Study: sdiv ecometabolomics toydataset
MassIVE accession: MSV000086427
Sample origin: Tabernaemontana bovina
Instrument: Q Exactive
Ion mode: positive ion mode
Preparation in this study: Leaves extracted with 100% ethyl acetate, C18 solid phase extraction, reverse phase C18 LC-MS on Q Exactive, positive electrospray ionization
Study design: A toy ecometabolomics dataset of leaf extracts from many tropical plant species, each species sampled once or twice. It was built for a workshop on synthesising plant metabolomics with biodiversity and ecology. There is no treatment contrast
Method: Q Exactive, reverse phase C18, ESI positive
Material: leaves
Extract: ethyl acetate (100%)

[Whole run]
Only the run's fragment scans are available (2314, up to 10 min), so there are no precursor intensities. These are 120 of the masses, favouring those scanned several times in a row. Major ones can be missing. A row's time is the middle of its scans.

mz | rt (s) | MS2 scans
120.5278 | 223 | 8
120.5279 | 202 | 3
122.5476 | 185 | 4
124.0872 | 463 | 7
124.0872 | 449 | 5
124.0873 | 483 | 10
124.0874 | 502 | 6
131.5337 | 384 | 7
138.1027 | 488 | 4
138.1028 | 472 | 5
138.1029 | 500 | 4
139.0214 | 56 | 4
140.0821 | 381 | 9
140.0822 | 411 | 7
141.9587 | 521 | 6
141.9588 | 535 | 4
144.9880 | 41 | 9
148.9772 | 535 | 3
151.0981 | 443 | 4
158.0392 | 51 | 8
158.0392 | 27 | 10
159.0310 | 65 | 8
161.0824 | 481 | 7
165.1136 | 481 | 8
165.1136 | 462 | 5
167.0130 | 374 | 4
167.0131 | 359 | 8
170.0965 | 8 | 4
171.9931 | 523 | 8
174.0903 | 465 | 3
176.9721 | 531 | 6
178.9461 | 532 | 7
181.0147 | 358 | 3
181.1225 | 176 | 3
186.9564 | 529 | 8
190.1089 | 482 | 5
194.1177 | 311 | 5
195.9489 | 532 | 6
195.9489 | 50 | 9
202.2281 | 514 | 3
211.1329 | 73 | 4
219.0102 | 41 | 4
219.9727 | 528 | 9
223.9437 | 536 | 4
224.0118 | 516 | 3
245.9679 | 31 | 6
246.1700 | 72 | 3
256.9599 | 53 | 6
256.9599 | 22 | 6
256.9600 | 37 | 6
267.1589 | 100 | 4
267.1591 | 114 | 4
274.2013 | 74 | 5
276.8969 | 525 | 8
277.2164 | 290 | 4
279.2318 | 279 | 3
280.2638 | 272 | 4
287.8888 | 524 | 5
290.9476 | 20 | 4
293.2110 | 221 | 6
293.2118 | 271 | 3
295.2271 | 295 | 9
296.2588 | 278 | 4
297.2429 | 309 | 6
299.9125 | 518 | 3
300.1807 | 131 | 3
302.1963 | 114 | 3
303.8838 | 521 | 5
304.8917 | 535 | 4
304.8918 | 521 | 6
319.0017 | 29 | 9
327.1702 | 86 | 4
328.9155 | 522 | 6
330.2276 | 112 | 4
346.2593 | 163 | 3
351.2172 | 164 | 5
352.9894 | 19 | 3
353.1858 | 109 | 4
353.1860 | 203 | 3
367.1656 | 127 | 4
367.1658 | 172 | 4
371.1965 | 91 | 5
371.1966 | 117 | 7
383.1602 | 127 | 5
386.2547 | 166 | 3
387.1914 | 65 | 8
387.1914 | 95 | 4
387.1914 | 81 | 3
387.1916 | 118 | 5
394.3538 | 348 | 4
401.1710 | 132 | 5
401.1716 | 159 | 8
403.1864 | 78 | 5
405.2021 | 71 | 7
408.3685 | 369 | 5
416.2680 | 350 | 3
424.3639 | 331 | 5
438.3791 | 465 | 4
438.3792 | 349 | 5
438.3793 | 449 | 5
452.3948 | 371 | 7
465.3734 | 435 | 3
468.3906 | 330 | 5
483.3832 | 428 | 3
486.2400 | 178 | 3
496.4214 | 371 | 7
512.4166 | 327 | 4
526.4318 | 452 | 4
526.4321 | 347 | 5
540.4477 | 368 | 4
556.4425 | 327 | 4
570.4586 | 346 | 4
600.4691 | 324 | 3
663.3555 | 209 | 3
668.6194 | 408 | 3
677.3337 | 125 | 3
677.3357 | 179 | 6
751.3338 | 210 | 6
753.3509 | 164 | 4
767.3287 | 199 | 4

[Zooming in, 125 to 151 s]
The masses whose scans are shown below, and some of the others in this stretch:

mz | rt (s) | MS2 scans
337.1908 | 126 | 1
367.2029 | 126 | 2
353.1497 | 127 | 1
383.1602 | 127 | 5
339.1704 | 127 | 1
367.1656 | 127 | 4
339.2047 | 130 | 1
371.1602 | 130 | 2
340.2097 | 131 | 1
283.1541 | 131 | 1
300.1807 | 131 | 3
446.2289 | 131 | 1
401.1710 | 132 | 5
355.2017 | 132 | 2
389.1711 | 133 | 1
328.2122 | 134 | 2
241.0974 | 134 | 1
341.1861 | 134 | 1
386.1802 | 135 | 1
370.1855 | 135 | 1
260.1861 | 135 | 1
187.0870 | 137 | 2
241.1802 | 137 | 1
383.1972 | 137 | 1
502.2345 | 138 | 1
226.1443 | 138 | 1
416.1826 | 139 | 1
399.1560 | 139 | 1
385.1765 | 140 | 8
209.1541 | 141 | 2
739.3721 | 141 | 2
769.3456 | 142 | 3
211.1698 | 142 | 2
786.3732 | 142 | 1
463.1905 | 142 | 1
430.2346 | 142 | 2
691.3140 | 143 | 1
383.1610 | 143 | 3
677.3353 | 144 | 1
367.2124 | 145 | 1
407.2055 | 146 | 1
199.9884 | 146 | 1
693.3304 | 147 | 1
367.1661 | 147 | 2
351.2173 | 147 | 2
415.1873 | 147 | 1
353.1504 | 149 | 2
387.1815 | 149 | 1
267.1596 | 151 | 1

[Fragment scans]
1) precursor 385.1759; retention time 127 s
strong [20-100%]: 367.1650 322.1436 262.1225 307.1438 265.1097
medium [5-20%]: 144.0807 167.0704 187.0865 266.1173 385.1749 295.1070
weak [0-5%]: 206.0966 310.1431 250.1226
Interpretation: Composition C21H25N2O5+; not identified further. (p = 1.00).
Peak assignments:
  144.0807 C10H10N+
  167.0704 C9H11O3+
  187.0865 C11H11N2O+ (C10H14O4 lost)
  206.0966 C15H12N+ (C6H13NO5 lost)
  262.1225 C18H16NO+ (C3H9NO4 lost)
  265.1097 C17H15NO2+•
  266.1173 C17H16NO2+ (C4H9NO3 lost)
  295.1070 C17H15N2O3+ (C4H10O2 lost)
  307.1438 C19H19N2O2+ (C2H6O3 lost)
  310.1431 C19H20NO3+ (C2H5NO2 lost)
  322.1436 C20H20NO3+ (CH5NO2 lost)
  367.1650 C21H23N2O4+ (H2O lost)
  385.1749 C21H25N2O5+ precursor

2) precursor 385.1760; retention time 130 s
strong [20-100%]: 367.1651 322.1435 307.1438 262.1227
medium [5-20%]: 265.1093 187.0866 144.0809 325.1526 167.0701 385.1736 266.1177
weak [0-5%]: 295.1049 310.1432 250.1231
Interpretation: Composition C21H25N2O5+; not identified further. (p = 1.00).
Peak assignments:
  144.0809 C10H10N+
  167.0701 C9H11O3+
  187.0866 C11H11N2O+ (C10H14O4 lost)
  262.1227 C18H16NO+ (C3H9NO4 lost)
  265.1093 C14H17O5+ (C7H8N2 lost)
  266.1177 C17H16NO2+ (C4H9NO3 lost)
  307.1438 C19H19N2O2+ (C2H6O3 lost)
  322.1435 C20H20NO3+ (CH5NO2 lost)
  367.1651 C21H23N2O4+ (H2O lost)
  385.1736 C21H25N2O5+ precursor

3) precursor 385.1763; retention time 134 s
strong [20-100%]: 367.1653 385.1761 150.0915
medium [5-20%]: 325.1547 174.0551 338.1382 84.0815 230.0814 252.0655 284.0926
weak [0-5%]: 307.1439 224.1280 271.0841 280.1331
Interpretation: Likely formula C21H24N2O5 ([M+H]+, ion C21H25N2O5+). (p = 0.97).
Peak assignments:
  84.0815 C5H10N+
  150.0915 C9H12NO+
  174.0551 C10H8NO2+
  224.1280 C12H18NO3+ (C9H7NO2 lost)
  230.0814 C13H12NO3+ (C8H13NO2 lost)
  252.0655 C15H10NO3+ (C6H15NO2 lost)
  284.0926 C16H14NO4+ (C5H11NO lost)
  307.1439 C19H19N2O2+ (C2H6O3 lost)
  325.1547 C19H21N2O3+ (C2H4O2 lost)
  338.1382 C20H20NO4+ (CH5NO lost)
  367.1653 C21H23N2O4+ (H2O lost)
  385.1761 C21H25N2O5+ precursor
Possible structures for C21H24N2O5 [M+H]+ (probability):
  CCC1CC2CC3(C(=O)OC)C4=Nc5ccc(O)cc5C4(O)CCN(C2=O)C13 (in silico) (0.09)
  CCC1CC2CC3(C(=O)OC)C4=Nc5cccc(O)c5C4(O)CCN(C2=O)C13 (in silico) (0.04)
  something else (0.87)

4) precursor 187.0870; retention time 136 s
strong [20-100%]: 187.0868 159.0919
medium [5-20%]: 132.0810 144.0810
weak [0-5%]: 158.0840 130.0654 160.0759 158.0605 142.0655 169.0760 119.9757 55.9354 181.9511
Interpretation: Likely formula C11H10N2O ([M+H]+, ion C11H11N2O+). (p = 0.94).
Peak assignments:
  130.0654 C9H8N+ (C2H3NO lost)
  132.0810 C9H10N+ (C2HNO lost)
  142.0655 C10H8N+ (CH3NO lost)
  144.0810 C10H10N+ (HNCO lost)
  158.0605 C10H8NO+ (CH3N lost)
  159.0919 C10H11N2+ (CO lost)
  160.0759 C10H10NO+ (HCN lost)
  187.0868 C11H11N2O+ precursor

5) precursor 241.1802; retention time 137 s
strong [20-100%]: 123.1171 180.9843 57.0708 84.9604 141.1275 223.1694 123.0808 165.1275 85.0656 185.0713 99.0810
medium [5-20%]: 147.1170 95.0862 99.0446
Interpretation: Likely formula C14H24O3 ([M+H]+, ion C14H25O3+). (p = 0.89).
Peak assignments:
  57.0708 C4H9+ (C10H16O3 lost)
  85.0656 C5H9O+ (C9H16O2 lost)
  95.0862 C7H11+ (C7H14O3 lost)
  99.0446 C5H7O2+ (C9H18O lost)
  99.0810 C6H11O+ (C8H14O2 lost)
  123.0808 C8H11O+ (C6H14O2 lost)
  123.1171 C9H15+ (C5H10O3 lost)
  141.1275 C9H17O+ (C5H8O2 lost)
  147.1170 C11H15+
  165.1275 C11H17O+ (C3H8O2 lost)
  223.1694 C14H23O2+ (H2O lost)

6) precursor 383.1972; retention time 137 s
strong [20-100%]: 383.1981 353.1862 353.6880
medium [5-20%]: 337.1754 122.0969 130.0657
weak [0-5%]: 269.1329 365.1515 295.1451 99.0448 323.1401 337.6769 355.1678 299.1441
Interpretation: Likely formula C22H26N2O4 ([M+H]+, ion C22H27N2O4+). (p = 0.91).
Peak assignments:
  122.0969 C8H12N+
  130.0657 C9H8N+
  269.1329 C21H17+
  353.1862 C21H25N2O3+ (CH2O lost)
  383.1981 C22H27N2O4+ precursor
Possible structures for C22H26N2O4 [M+H]+ (probability):
  Akuammine, CC=C1CN2CCC34c5cc(O)ccc5N(C)C35OCC4(C(=O)OC)C1CC25 (0.38)
  something else (0.62)

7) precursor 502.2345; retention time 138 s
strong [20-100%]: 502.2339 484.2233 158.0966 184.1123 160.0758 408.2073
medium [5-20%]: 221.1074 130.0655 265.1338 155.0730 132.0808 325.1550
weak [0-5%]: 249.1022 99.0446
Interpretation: Best ion formula, uncertain: C29H32N3O5+. (p = 0.56).
Peak assignments:
  99.0446 C5H7O2+
  130.0655 C9H8N+
  132.0808 C9H10N+
  158.0966 C11H12N+
  160.0758 C10H10NO+
  184.1123 C13H14N+
  221.1074 C15H13N2+
  249.1022 C16H13N2O+
  265.1338 C17H17N2O+
  325.1550 C19H21N2O3+ (C10H11NO2 lost)
  408.2073 C27H26N3O+ (C2H6O4 lost)
  484.2233 C29H30N3O4+ (H2O lost)
  502.2339 C29H32N3O5+ precursor

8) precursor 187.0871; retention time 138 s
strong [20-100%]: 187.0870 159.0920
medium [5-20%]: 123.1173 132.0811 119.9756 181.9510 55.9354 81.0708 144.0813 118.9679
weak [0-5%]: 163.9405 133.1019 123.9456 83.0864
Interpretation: Likely formula C11H10N2O ([M+H]+, ion C11H11N2O+).

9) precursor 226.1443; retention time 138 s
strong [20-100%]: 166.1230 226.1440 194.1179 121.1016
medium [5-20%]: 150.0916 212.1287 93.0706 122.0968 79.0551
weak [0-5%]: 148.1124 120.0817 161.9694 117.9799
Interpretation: Likely formula C12H19NO3 ([M+H]+, ion C12H20NO3+). (p = 0.84).
Peak assignments:
  79.0551 C6H7+ (C6H13NO3 lost)
  93.0706 C7H9+ (C5H11NO3 lost)
  121.1016 C9H13+ (C3H7NO3 lost)
  122.0968 C8H12N+ (C4H8O3 lost)
  148.1124 C10H14N+ (C2H6O3 lost)
  150.0916 C9H12NO+ (C3H8O2 lost)
  166.1230 C10H16NO+ (C2H4O2 lost)
  194.1179 C11H16NO2+ (CH4O lost)
  212.1287 C11H18NO3+ (CH2 lost)
  226.1440 C12H20NO3+ precursor

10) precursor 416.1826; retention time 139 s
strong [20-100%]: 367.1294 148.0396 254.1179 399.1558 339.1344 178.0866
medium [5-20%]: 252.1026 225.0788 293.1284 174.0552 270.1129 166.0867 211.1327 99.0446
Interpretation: Best ion formula, uncertain: C21H26N3O6+. (p = 0.78).
Peak assignments:
  99.0446 C5H7O2+
  148.0396 C8H6NO2+
  166.0867 C9H12NO2+
  174.0552 C10H8NO2+
  178.0866 C10H12NO2+
  211.1327 C12H19O3+
  225.0788 C14H11NO2+•
  252.1026 C16H14NO2+ (C5H12N2O4 lost)
  254.1179 C16H16NO2+ (C5H10N2O4 lost)
  270.1129 C16H16NO3+ (C5H10N2O3 lost)
  293.1284 C18H17N2O2+ (C3H9NO4 lost)
  339.1344 C19H19N2O4+ (C2H7NO2 lost)
  367.1294 C20H19N2O5+
  399.1558 C21H23N2O6+ (NH3 lost)

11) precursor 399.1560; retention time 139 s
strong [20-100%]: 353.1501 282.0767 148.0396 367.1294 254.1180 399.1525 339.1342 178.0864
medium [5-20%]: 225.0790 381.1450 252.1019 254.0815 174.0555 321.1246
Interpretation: Composition C21H23N2O6+; not identified further. (p = 0.99).
Peak assignments:
  148.0396 C8H6NO2+
  174.0555 C10H8NO2+
  178.0864 C10H12NO2+
  225.0790 C14H11NO2+•
  252.1019 C16H14NO2+ (C5H9NO4 lost)
  254.0815 C15H12NO3+ (C6H11NO3 lost)
  254.1180 C16H16NO2+ (C5H7NO4 lost)
  282.0767 C16H12NO4+ (C5H11NO2 lost)
  321.1246 C19H17N2O3+ (C2H6O3 lost)
  339.1342 C19H19N2O4+ (C2H4O2 lost)
  353.1501 C20H21N2O4+ (CH2O2 lost)
  367.1294 C20H19N2O5+ (CH4O lost)
  381.1450 C21H21N2O5+ (H2O lost)
  399.1525 C21H23N2O6+ precursor

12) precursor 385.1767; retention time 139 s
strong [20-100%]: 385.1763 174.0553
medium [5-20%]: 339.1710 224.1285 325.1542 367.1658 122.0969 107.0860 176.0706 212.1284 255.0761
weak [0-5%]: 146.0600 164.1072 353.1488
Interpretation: Composition C21H25N2O5+; not identified further. (p = 1.00).
Peak assignments:
  107.0860 C8H11+
  122.0969 C8H12N+
  146.0600 C9H8NO+
  164.1072 C10H14NO+
  174.0553 C10H8NO2+
  176.0706 C10H10NO2+
  212.1284 C11H18NO3+ (C10H7NO2 lost)
  224.1285 C12H18NO3+ (C9H7NO2 lost)
  255.0761 C14H11N2O3+ (C7H14O2 lost)
  325.1542 C19H21N2O3+ (C2H4O2 lost)
  339.1710 C20H23N2O3+ (CH2O2 lost)
  353.1488 C20H21N2O4+ (CH4O lost)
  367.1658 C21H23N2O4+ (H2O lost)
  385.1763 C21H25N2O5+ precursor

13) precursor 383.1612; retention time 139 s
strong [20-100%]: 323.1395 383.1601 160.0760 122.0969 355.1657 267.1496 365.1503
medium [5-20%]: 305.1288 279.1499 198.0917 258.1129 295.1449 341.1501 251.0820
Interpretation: Likely formula C21H22N2O5 ([M+H]+, ion C21H23N2O5+). (p = 0.89).
Peak assignments:
  122.0969 C8H12N+
  160.0760 C10H10NO+
  198.0917 C13H12NO+ (C8H11NO4 lost)
  251.0820 C15H11N2O2+ (C6H12O3 lost)
  258.1129 C15H16NO3+ (C6H7NO2 lost)
  267.1496 C17H19N2O+ (C4H4O4 lost)
  279.1499 C18H19N2O+ (C3H4O4 lost)
  295.1449 C18H19N2O2+ (C3H4O3 lost)
  305.1288 C19H17N2O2+ (C2H6O3 lost)
  323.1395 C19H19N2O3+ (C2H4O2 lost)
  341.1501 C19H21N2O4+ (C2H2O lost)
  355.1657 C20H23N2O4+ (CO lost)
  365.1503 C21H21N2O4+ (H2O lost)
  383.1601 C21H23N2O5+ precursor

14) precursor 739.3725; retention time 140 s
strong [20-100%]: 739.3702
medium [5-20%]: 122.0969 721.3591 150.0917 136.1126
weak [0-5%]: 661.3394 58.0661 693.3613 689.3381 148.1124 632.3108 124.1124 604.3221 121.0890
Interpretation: Likely formula C42H50N4O8 ([M+H]+, ion C42H51N4O8+). (p = 0.85).
Peak assignments:
  58.0661 C3H8N+
  122.0969 C8H12N+
  124.1124 C8H14N+
  136.1126 C9H14N+
  148.1124 C10H14N+
  150.0917 C9H12NO+
  661.3394 C40H45N4O5+ (C2H6O3 lost)
  689.3381 C41H45N4O6+
  721.3591 C42H49N4O7+ (H2O lost)
  739.3702 C42H51N4O8+ precursor

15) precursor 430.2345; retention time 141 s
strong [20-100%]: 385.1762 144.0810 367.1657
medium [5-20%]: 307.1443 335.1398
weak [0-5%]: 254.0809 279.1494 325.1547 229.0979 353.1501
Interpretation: Losses from the precursor: C2H7N to 385.1762. Tentative formulas, best first: C23H32N3O5+ 0.58. The first would be C23H31N3O5 as [M+H]+. If C23H32N3O5+: fragments: 385.1762 C21H25N2O5+, 367.1657 C21H23N2O4+, 335.1398 C20H19N2O3+, 254.0809 C15H12NO3+, 144.0810 C10H10N+. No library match.

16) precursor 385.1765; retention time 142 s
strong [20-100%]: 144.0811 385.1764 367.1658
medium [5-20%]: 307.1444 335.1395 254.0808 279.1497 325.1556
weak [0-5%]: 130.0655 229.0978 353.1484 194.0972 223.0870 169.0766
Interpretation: Composition C21H25N2O5+; not identified further. (p = 1.00).
Peak assignments:
  144.0811 C10H10N+
  254.0808 C15H12NO3+ (C6H13NO2 lost)
  279.1497 C18H19N2O+ (C3H6O4 lost)
  307.1444 C19H19N2O2+ (C2H6O3 lost)
  325.1556 C19H21N2O3+ (C2H4O2 lost)
  335.1395 C20H19N2O3+
  367.1658 C21H23N2O4+ (H2O lost)
  385.1764 C21H25N2O5+ precursor

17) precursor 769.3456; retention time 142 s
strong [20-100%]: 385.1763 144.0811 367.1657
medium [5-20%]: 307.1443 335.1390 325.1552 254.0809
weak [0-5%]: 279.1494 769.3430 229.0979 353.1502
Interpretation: Composition C42H49N4O10+; not identified further. Another ion of the same compound would help confirm this. (p = 0.91).
Peak assignments:
  144.0811 C10H10N+
  279.1494 C18H19N2O+
  307.1443 C19H19N2O2+
  325.1552 C19H21N2O3+
  335.1390 C20H19N2O3+
  367.1657 C21H23N2O4+
  385.1763 C21H25N2O5+
  769.3430 C42H49N4O10+ precursor

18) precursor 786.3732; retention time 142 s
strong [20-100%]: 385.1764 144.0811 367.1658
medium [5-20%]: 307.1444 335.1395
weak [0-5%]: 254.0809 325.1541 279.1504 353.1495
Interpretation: Likely formula C21H24N2O5 ([2M+NH4]+, ion C42H52N5O10+). Another ion of the same compound would help confirm this. (p = 0.89).
Peak assignments:
  144.0811 C10H10N+
  307.1444 C19H19N2O2+
  335.1395 C20H19N2O3+
  367.1658 C21H23N2O4+
  385.1764 C21H25N2O5+

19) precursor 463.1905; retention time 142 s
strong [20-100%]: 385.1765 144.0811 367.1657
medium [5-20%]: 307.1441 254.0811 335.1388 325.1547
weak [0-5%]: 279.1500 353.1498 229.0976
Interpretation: By mass alone: 144.0811 C10H10N+. Tentative formulas, best first: C23H31N2O6S+ 0.49. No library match.

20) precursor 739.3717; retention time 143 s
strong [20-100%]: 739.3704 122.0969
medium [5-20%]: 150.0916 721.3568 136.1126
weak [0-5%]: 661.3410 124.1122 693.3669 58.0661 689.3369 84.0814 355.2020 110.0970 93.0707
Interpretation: Likely formula C42H50N4O8 ([M+H]+, ion C42H51N4O8+). (p = 0.85).
Peak assignments:
  58.0661 C3H8N+
  84.0814 C5H10N+
  122.0969 C8H12N+
  124.1122 C8H14N+
  136.1126 C9H14N+
  150.0916 C9H12NO+
  355.2020 C21H27N2O3+
  661.3410 C40H45N4O5+ (C2H6O3 lost)
  689.3369 C41H45N4O6+
  693.3669 C41H49N4O6+ (CH2O2 lost)
  739.3704 C42H51N4O8+ precursor

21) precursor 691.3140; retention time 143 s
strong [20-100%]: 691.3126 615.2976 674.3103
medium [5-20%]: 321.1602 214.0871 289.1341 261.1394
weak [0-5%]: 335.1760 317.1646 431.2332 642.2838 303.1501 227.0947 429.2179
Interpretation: Tentative formulas, best first: C27H51N2O18+ 0.19. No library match.

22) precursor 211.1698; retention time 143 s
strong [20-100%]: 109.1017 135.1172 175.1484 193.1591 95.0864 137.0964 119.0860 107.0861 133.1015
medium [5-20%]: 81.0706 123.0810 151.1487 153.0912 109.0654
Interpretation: Likely formula C13H22O2 ([M+H]+, ion C13H23O2+). (p = 0.83).
Peak assignments:
  81.0706 C6H9+ (C7H14O2 lost)
  95.0864 C7H11+ (C6H12O2 lost)
  107.0861 C8H11+ (C5H12O2 lost)
  109.0654 C7H9O+ (C6H14O lost)
  109.1017 C8H13+ (C5H10O2 lost)
  123.0810 C8H11O+ (C5H12O lost)
  133.1015 C10H13+
  135.1172 C10H15+ (C3H8O2 lost)
  137.0964 C9H13O+ (C4H10O lost)
  151.1487 C11H19+ (C2H4O2 lost)
  153.0912 C9H13O2+ (C4H10 lost)
  175.1484 C13H19+ (2 H2O lost)
  193.1591 C13H21O+ (H2O lost)

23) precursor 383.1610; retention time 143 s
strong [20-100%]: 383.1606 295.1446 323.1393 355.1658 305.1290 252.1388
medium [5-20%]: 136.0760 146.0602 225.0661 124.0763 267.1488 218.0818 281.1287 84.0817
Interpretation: Likely formula C21H22N2O5 ([M+H]+, ion C21H23N2O5+). (p = 0.77).
Peak assignments:
  84.0817 C5H10N+
  124.0763 C7H10NO+
  136.0760 C8H10NO+
  146.0602 C9H8NO+
  218.0818 C12H12NO3+ (C9H11NO2 lost)
  225.0661 C13H9N2O2+ (C8H14O3 lost)
  252.1388 C17H18NO+ (C4H5NO4 lost)
  267.1488 C17H19N2O+ (C4H4O4 lost)
  281.1287 C17H17N2O2+ (C4H6O3 lost)
  295.1446 C18H19N2O2+ (C3H4O3 lost)
  305.1290 C19H17N2O2+ (C2H6O3 lost)
  323.1393 C19H19N2O3+ (C2H4O2 lost)
  355.1658 C20H23N2O4+ (CO lost)
  383.1606 C21H23N2O5+ precursor

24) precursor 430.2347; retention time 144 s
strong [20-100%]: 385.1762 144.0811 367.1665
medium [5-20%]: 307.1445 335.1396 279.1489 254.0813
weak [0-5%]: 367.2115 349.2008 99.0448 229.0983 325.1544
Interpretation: Losses from the precursor: C2H7N to 385.1762. By mass alone: 144.0811 C10H10N+. Tentative formulas, best first: C23H32N3O5+ 0.30. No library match.

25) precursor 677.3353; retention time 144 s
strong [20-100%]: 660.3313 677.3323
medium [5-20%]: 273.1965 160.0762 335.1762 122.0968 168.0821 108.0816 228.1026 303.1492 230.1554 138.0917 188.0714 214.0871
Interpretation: Best ion formula, uncertain: C40H45N4O6+. (p = 0.59).
Peak assignments:
  108.0816 C7H10N+
  122.0968 C8H12N+
  138.0917 C8H12NO+
  160.0762 C10H10NO+
  168.0821 C12H10N+
  188.0714 C11H10NO2+
  214.0871 C13H12NO2+
  228.1026 C14H14NO2+
  230.1554 C15H20NO+
  273.1965 C17H25N2O+
  303.1492 C20H19N2O+
  335.1762 C21H23N2O2+
  660.3313 C40H44N4O5+•
  677.3323 C40H45N4O6+ precursor

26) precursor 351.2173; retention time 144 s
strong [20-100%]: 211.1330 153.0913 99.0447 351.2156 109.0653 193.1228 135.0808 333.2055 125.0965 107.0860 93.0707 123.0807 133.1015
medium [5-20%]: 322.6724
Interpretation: Composition C20H31O5+; not identified further. (p = 1.00).
Peak assignments:
  93.0707 C7H9+
  99.0447 C5H7O2+
  107.0860 C8H11+
  109.0653 C7H9O+
  123.0807 C8H11O+
  125.0965 C8H13O+
  133.1015 C10H13+
  135.0808 C9H11O+
  153.0913 C9H13O2+ (C11H18O3 lost)
  193.1228 C12H17O2+ (C8H14O3 lost)
  211.1330 C12H19O3+ (C8H12O2 lost)
  333.2055 C20H29O4+ (H2O lost)
  351.2156 C20H31O5+ precursor

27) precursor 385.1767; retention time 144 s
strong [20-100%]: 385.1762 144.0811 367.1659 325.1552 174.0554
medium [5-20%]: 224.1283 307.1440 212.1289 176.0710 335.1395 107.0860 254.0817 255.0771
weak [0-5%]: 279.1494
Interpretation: Composition C21H25N2O5+; not identified further. (p = 1.00).
Peak assignments:
  107.0860 C8H11+
  144.0811 C10H10N+
  174.0554 C10H8NO2+
  176.0710 C10H10NO2+
  212.1289 C11H18NO3+ (C10H7NO2 lost)
  224.1283 C12H18NO3+ (C9H7NO2 lost)
  254.0817 C15H12NO3+ (C6H13NO2 lost)
  255.0771 C14H11N2O3+ (C7H14O2 lost)
  279.1494 C18H19N2O+ (C3H6O4 lost)
  307.1440 C19H19N2O2+ (C2H6O3 lost)
  325.1552 C19H21N2O3+ (C2H4O2 lost)
  335.1395 C20H19N2O3+
  367.1659 C21H23N2O4+ (H2O lost)
  385.1762 C21H25N2O5+ precursor

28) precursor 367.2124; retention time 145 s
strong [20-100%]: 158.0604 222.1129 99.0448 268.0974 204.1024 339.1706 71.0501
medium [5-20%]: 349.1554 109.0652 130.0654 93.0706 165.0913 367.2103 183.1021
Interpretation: Tentative formulas, best first: C21H27N4O2+ 0.63. The first would be C21H26N4O2 as [M+H]+. If C21H27N4O2+: assigned ions: 204.1024 C12H14NO2+, 165.0913 C10H13O2+, 158.0604 C10H8NO+, 130.0654 C9H8N+, 109.0652 C7H9O+, 99.0448 C5H7O2+, 93.0706 C7H9+, 71.0501 C4H7O+. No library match.

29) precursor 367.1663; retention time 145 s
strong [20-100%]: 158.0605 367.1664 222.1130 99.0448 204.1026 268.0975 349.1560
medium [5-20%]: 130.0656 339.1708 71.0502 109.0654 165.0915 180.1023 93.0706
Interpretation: Elutes with scan 18, and the two masses fit one molecule, C21H24N2O5, as [2M+NH4]+ there and [M+H-H2O]+ here. The ion is then C21H23N2O4+.
Peak assignments:
  71.0502 C4H7O+
  93.0706 C7H9+
  99.0448 C5H7O2+
  109.0654 C7H9O+
  130.0656 C9H8N+
  158.0605 C10H8NO+
  165.0915 C10H13O2+
  180.1023 C10H14NO2+ (C11H9NO2 lost)
  204.1026 C12H14NO2+ (C9H9NO2 lost)
  222.1130 C12H16NO3+ (C9H7NO lost)
  268.0975 C16H14NO3+ (C5H9NO lost)
  339.1708 C20H23N2O3+ (CO lost)
  349.1560 C21H21N2O3+ (H2O lost)
  367.1664 C21H23N2O4+ precursor
Possible structures for C21H22N2O4 [M+H]+ (probability):
  COc1ccc(CCNC(=O)C(=O)c2c(C)[nH]c3ccccc23)cc1OC (0.08)
  COc1cc(C2CN=C(c3ccc4c(ccn4C)c3)O2)cc(OC)c1OC (0.05)
  something else (0.87)

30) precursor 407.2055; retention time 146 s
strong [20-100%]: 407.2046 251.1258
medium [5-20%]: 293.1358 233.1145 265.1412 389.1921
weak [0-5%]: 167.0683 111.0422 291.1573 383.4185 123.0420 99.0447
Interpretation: Best ion formula, uncertain: C20H32NaO7+. (p = 0.71).
Peak assignments:
  167.0683 C7H12NaO3+
  233.1145 C12H18NaO3+ (C8H14O4 lost)
  251.1258 C12H20NaO4+ (C8H12O3 lost)
  265.1412 C13H22NaO4+ (C7H10O3 lost)
  293.1358 C14H22NaO5+ (C6H10O2 lost)
  407.2046 C20H32NaO7+ precursor

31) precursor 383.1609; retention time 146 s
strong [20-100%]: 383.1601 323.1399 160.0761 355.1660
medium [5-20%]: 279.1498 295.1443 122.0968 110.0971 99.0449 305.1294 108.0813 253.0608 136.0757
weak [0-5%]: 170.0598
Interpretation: Likely formula C21H22N2O5 ([M+H]+, ion C21H23N2O5+). (p = 0.73).
Peak assignments:
  99.0449 C5H7O2+
  108.0813 C7H10N+
  110.0971 C7H12N+
  122.0968 C8H12N+
  136.0757 C8H10NO+
  160.0761 C10H10NO+
  170.0598 C11H8NO+
  253.0608 C14H9N2O3+ (C7H14O2 lost)
  279.1498 C18H19N2O+ (C3H4O4 lost)
  295.1443 C18H19N2O2+ (C3H4O3 lost)
  305.1294 C19H17N2O2+ (C2H6O3 lost)
  323.1399 C19H19N2O3+ (C2H4O2 lost)
  355.1660 C20H23N2O4+ (CO lost)
  383.1601 C21H23N2O5+ precursor

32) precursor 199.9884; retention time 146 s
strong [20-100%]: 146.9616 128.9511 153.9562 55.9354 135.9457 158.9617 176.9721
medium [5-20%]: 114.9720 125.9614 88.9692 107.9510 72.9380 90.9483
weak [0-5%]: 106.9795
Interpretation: Likely inorganic or metal-containing ion. (p = 0.80)

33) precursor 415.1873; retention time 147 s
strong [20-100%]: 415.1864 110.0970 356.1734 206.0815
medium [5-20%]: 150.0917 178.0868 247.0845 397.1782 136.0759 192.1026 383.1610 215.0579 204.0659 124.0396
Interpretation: Likely formula C22H26N2O6 ([M+H]+, ion C22H27N2O6+). (p = 0.83).
Peak assignments:
  110.0970 C7H12N+
  124.0396 C6H6NO2+
  136.0759 C8H10NO+
  150.0917 C9H12NO+
  178.0868 C10H12NO2+
  192.1026 C11H14NO2+
  204.0659 C11H10NO3+
  206.0815 C11H12NO3+
  215.0579 C12H9NO3+•
  247.0845 C13H13NO4+•
  356.1734 C20H24N2O4+•
  383.1610 C21H23N2O5+ (CH4O lost)
  397.1782 C22H25N2O5+ (H2O lost)
  415.1864 C22H27N2O6+ precursor

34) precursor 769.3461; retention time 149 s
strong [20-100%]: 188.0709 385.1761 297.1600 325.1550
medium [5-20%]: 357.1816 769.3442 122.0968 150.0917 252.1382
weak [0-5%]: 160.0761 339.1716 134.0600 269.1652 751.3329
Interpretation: Elutes with scan 18, and together they fit one molecule, C21H24N2O5, as [2M+NH4]+ there and [2M+H]+ here. The ion is then C42H49N4O10+.
Peak assignments:
  122.0968 C8H12N+
  150.0917 C9H12NO+
  188.0709 C11H10NO2+
  252.1382 C17H18NO+
  297.1600 C18H21N2O2+
  325.1550 C19H21N2O3+
  357.1816 C20H25N2O4+
  385.1761 C21H25N2O5+
  769.3442 C42H49N4O10+ precursor

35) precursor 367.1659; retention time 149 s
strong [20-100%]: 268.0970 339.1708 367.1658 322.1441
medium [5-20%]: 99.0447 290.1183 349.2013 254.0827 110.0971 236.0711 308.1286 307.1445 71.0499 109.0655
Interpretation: Comes out with scan 18, and together they fit one molecule, C21H24N2O5, as [2M+NH4]+ there and [M+H-H2O]+ here. The ion is then C21H23N2O4+.
Peak assignments:
  71.0499 C4H7O+
  99.0447 C5H7O2+
  109.0655 C7H9O+
  110.0971 C7H12N+
  236.0711 C15H10NO2+ (C6H13NO2 lost)
  254.0827 C15H12NO3+ (C6H11NO lost)
  268.0970 C16H14NO3+ (C5H9NO lost)
  290.1183 C19H16NO2+ (C2H7NO2 lost)
  307.1445 C19H19N2O2+ (C2H4O2 lost)
  308.1286 C19H18NO3+ (C2H5NO lost)
  322.1441 C20H20NO3+ (CH3NO lost)
  339.1708 C20H23N2O3+ (CO lost)
  367.1658 C21H23N2O4+ precursor

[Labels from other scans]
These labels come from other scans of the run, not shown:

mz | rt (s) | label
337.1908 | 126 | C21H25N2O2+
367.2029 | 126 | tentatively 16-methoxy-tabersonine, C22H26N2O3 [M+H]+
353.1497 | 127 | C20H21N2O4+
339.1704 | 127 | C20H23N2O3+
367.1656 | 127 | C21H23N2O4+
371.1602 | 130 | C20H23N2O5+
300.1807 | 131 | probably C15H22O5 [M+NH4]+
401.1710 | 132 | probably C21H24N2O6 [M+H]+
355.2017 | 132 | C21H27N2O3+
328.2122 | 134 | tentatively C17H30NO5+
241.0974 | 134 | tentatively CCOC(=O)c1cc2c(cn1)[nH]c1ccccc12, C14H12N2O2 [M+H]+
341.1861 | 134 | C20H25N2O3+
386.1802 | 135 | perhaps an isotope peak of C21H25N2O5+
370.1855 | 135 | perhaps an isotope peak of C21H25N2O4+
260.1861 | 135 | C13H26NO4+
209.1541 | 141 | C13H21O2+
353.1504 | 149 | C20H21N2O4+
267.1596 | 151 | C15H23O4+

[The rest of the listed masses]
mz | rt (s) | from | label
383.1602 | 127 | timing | probably [M+H-H2O]+ of the molecule that gives 401.1710 (C21H24N2O6)
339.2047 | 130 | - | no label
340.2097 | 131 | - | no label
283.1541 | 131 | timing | probably [M+H]+ of the molecule that gives 300.1807 (C15H22O5)
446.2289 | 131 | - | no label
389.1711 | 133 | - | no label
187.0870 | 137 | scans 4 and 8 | probably C11H10N2O [M+H]+
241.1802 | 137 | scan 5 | probably C14H24O3 [M+H]+
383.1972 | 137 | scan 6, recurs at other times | probably C22H26N2O4 [M+H]+ (perhaps background, or a peak's tail)
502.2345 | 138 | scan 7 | tentatively C29H32N3O5+
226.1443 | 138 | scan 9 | probably C12H19NO3 [M+H]+
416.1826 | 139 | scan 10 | tentatively C21H26N3O6+
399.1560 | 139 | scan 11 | C21H23N2O6+
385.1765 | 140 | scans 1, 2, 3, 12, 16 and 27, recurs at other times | probably C21H24N2O5 [M+H]+ (perhaps background, or a peak's tail)
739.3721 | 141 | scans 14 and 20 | probably C42H50N4O8 [M+H]+
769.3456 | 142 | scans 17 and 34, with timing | probably [2M+H]+ of the molecule that gives 786.3732 (C21H24N2O5)
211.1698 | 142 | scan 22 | probably C13H22O2 [M+H]+
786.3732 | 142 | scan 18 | probably C21H24N2O5 [2M+NH4]+
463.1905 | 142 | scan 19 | no label
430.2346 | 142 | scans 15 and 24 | no label
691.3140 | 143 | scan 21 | no label
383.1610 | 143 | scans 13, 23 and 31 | probably C21H22N2O5 [M+H]+
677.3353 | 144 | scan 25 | tentatively C40H45N4O6+
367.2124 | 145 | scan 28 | no label
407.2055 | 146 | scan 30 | tentatively C20H32NaO7+
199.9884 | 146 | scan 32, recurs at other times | probably an inorganic or metal-containing ion (perhaps background, or a peak's tail)
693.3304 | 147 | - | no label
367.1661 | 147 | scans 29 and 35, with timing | probably [M+H-H2O]+ of the molecule that gives 786.3732 (C21H24N2O5)
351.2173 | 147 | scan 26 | C20H31O5+
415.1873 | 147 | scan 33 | probably C22H26N2O6 [M+H]+
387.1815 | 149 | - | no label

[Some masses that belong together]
- At 131 s, 2 masses probably come from one molecule, C15H22O5: 300.1807 [M+NH4]+ and 283.1541 [M+H]+.
- At 132 s, 2 masses probably come from one molecule, C21H24N2O6: 401.1710 [M+H]+ and 383.1602 [M+H-H2O]+.
- At 142 s, 3 masses probably come from one molecule, C21H24N2O5: 786.3732 [2M+NH4]+, 367.1661 [M+H-H2O]+ and 769.3456 [2M+H]+.